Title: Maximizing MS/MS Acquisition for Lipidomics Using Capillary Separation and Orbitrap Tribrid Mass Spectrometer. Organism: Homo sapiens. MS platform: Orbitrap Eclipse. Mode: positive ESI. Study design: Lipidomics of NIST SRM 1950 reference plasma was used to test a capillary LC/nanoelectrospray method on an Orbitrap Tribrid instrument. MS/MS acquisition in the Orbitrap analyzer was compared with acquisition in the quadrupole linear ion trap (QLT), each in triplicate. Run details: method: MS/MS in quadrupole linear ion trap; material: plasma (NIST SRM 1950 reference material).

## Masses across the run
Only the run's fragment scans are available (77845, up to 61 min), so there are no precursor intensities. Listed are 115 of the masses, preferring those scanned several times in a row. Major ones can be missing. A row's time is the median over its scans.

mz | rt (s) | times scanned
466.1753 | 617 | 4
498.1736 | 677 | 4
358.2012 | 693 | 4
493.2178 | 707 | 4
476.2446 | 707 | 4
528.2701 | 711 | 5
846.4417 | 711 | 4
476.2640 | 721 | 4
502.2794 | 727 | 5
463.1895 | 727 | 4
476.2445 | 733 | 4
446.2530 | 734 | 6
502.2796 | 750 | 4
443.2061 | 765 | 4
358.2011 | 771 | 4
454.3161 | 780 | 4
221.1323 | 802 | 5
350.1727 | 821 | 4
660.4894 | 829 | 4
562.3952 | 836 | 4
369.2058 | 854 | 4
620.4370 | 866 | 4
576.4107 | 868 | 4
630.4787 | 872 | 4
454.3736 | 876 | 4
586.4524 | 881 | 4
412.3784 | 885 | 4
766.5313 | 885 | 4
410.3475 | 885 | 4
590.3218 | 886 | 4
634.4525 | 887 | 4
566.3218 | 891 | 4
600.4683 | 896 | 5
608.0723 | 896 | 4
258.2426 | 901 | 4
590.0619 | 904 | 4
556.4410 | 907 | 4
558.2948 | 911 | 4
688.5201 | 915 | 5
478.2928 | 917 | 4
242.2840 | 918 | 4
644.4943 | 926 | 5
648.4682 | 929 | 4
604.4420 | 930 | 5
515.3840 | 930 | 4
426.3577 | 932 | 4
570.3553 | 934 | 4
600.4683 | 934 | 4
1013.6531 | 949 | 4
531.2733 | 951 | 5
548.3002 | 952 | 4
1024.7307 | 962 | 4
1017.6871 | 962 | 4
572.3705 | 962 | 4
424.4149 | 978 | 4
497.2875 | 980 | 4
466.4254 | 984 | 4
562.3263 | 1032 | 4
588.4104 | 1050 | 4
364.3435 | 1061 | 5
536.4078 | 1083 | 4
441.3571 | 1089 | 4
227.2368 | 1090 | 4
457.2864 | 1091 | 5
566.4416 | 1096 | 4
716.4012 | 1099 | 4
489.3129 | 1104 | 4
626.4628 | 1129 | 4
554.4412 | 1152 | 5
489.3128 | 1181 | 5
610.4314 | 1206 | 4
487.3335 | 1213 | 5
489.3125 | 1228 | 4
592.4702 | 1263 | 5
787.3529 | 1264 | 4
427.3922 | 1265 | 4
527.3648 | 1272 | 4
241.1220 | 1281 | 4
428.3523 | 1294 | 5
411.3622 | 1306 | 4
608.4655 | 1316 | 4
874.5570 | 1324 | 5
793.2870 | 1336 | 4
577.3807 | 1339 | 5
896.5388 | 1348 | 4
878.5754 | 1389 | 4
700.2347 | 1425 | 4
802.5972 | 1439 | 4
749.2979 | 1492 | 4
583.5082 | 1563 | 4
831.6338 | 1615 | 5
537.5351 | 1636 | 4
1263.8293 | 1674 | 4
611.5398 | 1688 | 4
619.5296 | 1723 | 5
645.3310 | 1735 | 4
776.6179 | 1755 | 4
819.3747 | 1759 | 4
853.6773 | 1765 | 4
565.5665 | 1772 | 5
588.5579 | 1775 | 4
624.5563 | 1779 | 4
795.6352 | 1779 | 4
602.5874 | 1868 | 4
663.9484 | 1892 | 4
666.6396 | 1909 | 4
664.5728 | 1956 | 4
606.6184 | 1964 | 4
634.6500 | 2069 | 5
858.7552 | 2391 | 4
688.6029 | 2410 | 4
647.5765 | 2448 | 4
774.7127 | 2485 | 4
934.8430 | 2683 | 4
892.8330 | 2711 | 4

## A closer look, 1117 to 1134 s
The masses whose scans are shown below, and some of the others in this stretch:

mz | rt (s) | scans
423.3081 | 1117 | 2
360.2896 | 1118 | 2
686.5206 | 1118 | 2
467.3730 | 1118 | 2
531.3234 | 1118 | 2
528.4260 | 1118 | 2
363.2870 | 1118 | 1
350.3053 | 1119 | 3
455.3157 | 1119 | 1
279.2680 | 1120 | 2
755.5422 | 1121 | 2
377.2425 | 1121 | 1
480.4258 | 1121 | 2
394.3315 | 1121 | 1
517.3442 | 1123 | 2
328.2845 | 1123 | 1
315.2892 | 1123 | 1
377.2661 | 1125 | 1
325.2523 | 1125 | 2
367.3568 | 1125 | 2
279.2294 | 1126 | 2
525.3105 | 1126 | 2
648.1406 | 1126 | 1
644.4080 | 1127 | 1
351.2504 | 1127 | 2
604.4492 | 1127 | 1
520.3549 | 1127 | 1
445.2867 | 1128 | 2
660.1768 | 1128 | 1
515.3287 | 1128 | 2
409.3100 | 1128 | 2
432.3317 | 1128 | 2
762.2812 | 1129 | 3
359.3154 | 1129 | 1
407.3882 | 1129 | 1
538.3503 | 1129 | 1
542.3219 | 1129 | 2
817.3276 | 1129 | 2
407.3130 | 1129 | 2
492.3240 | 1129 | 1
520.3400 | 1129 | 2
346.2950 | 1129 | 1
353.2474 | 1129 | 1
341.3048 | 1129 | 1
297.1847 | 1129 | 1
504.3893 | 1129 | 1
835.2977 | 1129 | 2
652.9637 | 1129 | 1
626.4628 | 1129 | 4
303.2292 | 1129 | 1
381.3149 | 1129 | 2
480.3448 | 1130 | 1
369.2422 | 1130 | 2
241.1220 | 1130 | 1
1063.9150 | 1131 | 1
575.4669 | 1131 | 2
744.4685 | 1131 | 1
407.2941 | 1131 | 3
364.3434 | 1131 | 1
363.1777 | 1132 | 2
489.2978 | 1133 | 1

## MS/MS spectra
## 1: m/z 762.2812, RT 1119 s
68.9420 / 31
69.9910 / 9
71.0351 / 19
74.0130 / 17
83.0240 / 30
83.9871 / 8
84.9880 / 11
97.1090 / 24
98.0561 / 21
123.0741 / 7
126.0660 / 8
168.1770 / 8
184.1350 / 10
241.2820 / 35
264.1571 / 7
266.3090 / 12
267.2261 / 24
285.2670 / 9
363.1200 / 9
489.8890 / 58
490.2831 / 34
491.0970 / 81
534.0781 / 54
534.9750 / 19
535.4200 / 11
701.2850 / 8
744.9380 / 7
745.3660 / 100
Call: Unknown.

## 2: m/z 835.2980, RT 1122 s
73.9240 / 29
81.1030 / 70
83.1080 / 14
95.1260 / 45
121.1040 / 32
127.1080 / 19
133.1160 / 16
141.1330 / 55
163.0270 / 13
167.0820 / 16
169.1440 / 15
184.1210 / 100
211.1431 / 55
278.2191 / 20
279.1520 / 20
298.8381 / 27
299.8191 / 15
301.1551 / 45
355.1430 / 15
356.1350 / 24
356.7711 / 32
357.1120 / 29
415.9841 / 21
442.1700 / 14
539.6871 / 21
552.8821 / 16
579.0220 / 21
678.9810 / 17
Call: Not annotated.

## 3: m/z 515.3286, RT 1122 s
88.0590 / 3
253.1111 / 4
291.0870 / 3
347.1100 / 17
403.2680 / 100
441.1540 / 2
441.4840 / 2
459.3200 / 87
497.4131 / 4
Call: Ion formula probably C31H48O4P+. A better scan would help confirm this. Some main peaks are unassigned, so the spectrum may be mixed.

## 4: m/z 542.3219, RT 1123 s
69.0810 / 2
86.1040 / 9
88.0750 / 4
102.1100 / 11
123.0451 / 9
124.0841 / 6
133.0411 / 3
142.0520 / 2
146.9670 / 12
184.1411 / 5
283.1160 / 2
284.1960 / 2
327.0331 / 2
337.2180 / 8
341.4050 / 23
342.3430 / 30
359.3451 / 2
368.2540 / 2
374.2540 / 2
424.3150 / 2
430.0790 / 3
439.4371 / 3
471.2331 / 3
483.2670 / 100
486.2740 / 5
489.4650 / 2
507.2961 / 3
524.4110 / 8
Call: Ion formula C26H50NNaO7P+; adduct and structure open. This ion alone may not settle the call.

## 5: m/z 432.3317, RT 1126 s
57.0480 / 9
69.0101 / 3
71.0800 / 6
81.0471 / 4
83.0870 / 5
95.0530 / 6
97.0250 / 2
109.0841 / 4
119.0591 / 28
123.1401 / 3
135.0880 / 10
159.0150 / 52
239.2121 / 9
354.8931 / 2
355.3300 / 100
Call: Ion formula C23H46NO6+; adduct and structure open. A better scan would help confirm this.

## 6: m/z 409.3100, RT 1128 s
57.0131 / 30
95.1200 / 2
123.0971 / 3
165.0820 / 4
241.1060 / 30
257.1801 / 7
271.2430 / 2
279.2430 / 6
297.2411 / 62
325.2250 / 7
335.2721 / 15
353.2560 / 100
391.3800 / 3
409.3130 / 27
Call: Ion formula C28H41O2+; adduct and structure open. A better scan would help confirm this. Some main peaks are unassigned, so the spectrum may be mixed.

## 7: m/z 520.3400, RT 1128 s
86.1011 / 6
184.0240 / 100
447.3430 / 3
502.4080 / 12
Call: Ion formula probably C26H51NO7P+.

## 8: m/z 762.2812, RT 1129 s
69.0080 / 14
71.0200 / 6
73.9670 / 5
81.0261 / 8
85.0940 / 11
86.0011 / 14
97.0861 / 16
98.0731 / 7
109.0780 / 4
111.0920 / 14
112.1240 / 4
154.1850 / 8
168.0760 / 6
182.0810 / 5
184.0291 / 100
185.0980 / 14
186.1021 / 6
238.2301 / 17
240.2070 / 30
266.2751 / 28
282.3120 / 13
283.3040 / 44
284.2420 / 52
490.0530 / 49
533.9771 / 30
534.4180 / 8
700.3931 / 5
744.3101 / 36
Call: No annotation.

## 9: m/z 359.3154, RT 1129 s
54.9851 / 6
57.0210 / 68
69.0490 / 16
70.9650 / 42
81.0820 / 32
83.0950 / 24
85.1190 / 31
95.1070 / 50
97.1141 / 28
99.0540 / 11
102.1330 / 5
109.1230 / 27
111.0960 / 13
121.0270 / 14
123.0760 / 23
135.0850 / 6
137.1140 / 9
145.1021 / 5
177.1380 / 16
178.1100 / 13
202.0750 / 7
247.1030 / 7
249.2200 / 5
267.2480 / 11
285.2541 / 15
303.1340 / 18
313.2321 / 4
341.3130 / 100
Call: Ion formula C21H43O4+; adduct and structure open. A better scan would help confirm this. Some main peaks are unassigned, so the spectrum may be mixed.

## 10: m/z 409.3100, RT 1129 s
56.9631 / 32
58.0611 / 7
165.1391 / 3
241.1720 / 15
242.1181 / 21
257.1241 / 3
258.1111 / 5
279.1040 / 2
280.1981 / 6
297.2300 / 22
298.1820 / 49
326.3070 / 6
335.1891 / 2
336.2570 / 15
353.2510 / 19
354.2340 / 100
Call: Ion formula C28H41O2+; adduct and structure open. A better scan would help confirm this. Some main peaks are unassigned, so the spectrum may be mixed.

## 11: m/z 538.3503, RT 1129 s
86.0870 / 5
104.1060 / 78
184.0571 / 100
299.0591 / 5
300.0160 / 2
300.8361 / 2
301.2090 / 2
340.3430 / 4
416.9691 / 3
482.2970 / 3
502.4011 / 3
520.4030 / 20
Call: Ion formula probably C26H53NO8P+.

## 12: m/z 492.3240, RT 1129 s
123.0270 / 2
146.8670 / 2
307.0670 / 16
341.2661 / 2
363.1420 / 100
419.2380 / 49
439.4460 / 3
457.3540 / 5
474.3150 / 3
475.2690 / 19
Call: Ion formula probably C28H47NO4P+. This ion alone may not settle the call. Some main peaks are unassigned, so the spectrum may be mixed.

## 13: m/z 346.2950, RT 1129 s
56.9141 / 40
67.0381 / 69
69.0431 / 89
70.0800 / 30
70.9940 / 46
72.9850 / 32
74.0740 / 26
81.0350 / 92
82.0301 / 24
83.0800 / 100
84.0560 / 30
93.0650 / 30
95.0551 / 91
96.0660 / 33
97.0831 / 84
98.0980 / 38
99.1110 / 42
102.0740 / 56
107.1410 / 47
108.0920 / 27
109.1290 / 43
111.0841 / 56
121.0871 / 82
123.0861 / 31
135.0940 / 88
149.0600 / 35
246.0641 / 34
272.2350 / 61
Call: Ion formula probably C19H40NO4+.

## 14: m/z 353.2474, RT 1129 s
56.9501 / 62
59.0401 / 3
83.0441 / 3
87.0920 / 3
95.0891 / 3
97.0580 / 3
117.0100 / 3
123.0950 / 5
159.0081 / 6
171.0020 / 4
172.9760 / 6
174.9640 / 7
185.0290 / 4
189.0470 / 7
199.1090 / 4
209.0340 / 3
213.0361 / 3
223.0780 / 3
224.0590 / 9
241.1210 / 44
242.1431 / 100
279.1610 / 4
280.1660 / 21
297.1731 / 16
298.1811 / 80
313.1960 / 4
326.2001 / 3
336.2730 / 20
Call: Ion formula C24H33O2+; adduct and structure open. A better scan would help confirm this. Some main peaks are unassigned, so the spectrum may be mixed.

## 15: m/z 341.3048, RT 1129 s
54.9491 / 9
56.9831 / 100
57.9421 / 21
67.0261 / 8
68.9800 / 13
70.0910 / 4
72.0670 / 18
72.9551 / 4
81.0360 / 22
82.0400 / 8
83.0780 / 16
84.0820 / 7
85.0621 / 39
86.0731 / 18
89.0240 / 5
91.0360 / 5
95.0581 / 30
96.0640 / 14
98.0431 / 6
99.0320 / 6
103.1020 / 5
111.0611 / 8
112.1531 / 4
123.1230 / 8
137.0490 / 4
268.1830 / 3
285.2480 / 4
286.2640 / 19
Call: Ion formula C21H41O3+; adduct and structure open. A better scan would help confirm this. Some main peaks are unassigned, so the spectrum may be mixed.

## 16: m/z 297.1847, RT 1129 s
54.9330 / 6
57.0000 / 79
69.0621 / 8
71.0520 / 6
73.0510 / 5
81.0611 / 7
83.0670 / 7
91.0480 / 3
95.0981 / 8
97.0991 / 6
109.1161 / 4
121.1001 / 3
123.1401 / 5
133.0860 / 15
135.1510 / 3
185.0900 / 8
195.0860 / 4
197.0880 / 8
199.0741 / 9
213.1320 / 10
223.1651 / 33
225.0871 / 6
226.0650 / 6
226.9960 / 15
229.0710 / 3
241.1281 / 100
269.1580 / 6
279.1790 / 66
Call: Ion formula C20H25O2+; adduct and structure open. A better scan would help confirm this. Some main peaks are unassigned, so the spectrum may be mixed.

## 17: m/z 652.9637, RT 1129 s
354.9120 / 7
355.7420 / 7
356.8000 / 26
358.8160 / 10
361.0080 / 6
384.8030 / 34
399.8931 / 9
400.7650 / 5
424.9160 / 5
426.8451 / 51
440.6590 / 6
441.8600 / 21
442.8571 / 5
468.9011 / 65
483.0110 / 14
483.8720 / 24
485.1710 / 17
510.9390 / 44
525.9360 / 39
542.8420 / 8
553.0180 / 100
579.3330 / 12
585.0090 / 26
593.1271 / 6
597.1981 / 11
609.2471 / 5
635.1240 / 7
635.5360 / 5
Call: Likely inorganic or metal-containing ion. Estimated probability 0.65.

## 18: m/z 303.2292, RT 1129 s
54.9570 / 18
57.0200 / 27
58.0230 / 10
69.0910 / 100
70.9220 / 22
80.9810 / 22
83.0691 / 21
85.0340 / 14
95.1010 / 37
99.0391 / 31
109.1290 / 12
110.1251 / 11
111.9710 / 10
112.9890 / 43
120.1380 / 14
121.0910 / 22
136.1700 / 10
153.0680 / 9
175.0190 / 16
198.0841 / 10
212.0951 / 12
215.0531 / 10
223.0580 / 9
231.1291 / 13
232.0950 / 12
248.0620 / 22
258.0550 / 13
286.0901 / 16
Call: Ion formula probably C18H32NaO2+. This ion alone may not settle the call. Some main peaks are unassigned, so the spectrum may be mixed.

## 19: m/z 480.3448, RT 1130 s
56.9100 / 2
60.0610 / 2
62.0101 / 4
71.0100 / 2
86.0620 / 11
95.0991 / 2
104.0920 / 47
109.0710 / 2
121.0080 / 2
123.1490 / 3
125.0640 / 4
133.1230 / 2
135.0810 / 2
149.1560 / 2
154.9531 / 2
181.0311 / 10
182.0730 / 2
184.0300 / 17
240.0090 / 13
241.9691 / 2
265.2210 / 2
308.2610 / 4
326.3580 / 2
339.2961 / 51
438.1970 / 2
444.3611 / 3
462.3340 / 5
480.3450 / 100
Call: Ion formula probably C24H51NO6P+.

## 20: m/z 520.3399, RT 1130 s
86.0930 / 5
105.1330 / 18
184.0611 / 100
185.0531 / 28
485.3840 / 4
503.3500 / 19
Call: Ion formula probably C26H51NO7P+.

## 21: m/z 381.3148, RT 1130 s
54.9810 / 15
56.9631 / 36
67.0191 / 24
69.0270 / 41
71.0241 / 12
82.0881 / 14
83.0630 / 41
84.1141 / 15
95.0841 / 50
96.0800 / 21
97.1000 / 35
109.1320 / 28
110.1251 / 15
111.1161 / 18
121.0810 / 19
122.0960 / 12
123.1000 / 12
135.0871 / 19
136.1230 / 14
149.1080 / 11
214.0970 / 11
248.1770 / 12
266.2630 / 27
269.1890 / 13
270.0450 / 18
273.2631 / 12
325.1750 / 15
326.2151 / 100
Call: Ion formula probably C27H41O+. A better scan would help confirm this. Some main peaks are unassigned, so the spectrum may be mixed.

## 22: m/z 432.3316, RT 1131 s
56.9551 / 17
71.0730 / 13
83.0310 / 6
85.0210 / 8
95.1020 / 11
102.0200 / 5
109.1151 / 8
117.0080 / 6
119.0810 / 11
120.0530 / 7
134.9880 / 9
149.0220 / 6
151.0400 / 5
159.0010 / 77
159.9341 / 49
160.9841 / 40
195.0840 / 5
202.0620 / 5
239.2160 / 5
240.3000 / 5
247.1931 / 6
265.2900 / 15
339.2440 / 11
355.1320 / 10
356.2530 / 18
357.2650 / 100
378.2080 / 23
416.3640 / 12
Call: Ion formula C23H46NO6+; adduct and structure open. A better scan would help confirm this. Some main peaks are unassigned, so the spectrum may be mixed.

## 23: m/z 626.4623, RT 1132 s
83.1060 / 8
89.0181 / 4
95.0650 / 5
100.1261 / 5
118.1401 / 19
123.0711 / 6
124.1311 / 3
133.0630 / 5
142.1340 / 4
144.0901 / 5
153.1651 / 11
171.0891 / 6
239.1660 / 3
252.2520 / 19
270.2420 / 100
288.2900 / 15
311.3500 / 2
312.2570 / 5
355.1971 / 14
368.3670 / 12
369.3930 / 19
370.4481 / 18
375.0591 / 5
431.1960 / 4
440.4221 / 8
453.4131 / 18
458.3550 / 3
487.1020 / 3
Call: Ion formula probably C35H64NO8+.

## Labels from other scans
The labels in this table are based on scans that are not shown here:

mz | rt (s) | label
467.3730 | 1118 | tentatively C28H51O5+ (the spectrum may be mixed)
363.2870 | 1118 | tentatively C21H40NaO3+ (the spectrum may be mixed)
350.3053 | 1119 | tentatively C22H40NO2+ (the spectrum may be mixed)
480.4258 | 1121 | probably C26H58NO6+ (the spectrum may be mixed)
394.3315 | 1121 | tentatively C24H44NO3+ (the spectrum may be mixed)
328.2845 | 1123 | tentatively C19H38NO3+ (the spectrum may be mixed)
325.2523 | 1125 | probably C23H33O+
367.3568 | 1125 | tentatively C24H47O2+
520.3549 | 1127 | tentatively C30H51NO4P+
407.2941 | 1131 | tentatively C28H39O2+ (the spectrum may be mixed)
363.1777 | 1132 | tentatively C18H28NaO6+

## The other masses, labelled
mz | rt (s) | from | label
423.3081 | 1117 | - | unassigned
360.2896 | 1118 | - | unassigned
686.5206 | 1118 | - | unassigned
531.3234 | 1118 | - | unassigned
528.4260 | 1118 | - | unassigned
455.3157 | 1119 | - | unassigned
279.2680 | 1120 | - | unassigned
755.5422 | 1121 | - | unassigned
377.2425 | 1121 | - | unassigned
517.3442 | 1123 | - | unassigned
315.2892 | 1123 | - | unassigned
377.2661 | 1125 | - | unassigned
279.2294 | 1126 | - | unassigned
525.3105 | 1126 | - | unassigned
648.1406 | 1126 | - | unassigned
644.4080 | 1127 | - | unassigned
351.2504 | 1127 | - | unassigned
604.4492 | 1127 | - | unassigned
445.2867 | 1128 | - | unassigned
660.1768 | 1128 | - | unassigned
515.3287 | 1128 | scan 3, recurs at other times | tentatively C31H48O4P+ (the spectrum may be mixed) (perhaps background, or a peak's tail)
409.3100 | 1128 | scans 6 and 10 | probably C28H41O2+ (the spectrum may be mixed)
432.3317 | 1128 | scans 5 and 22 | probably C23H46NO6+
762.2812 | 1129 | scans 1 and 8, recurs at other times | unassigned (perhaps background, or a peak's tail)
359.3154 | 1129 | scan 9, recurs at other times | probably C21H43O4+ (the spectrum may be mixed) (perhaps background, or a peak's tail)
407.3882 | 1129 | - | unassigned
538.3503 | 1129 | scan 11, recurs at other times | tentatively C26H53NO8P+ (perhaps background, or a peak's tail)
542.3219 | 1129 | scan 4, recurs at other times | probably C26H50NNaO7P+ (perhaps background, or a peak's tail)
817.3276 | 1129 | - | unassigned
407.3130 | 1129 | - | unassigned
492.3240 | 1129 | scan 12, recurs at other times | tentatively C28H47NO4P+ (the spectrum may be mixed) (perhaps background, or a peak's tail)
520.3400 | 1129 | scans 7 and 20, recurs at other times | tentatively C26H51NO7P+ (perhaps background, or a peak's tail)
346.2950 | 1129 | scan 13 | tentatively C19H40NO4+
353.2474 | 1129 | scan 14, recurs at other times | probably C24H33O2+ (the spectrum may be mixed) (perhaps background, or a peak's tail)
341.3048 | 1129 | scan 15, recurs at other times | probably C21H41O3+ (the spectrum may be mixed) (perhaps background, or a peak's tail)
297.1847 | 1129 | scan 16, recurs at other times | probably C20H25O2+ (the spectrum may be mixed) (perhaps background, or a peak's tail)
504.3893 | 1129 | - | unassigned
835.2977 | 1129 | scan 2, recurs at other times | unassigned (perhaps background, or a peak's tail)
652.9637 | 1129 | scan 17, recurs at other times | probably an inorganic or metal-containing ion (perhaps background, or a peak's tail)
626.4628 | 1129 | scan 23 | tentatively C35H64NO8+
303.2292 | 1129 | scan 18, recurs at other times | tentatively C18H32NaO2+ (the spectrum may be mixed) (perhaps background, or a peak's tail)
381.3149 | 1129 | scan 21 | tentatively C27H41O+ (the spectrum may be mixed)
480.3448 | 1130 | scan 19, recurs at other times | tentatively C24H51NO6P+ (perhaps background, or a peak's tail)
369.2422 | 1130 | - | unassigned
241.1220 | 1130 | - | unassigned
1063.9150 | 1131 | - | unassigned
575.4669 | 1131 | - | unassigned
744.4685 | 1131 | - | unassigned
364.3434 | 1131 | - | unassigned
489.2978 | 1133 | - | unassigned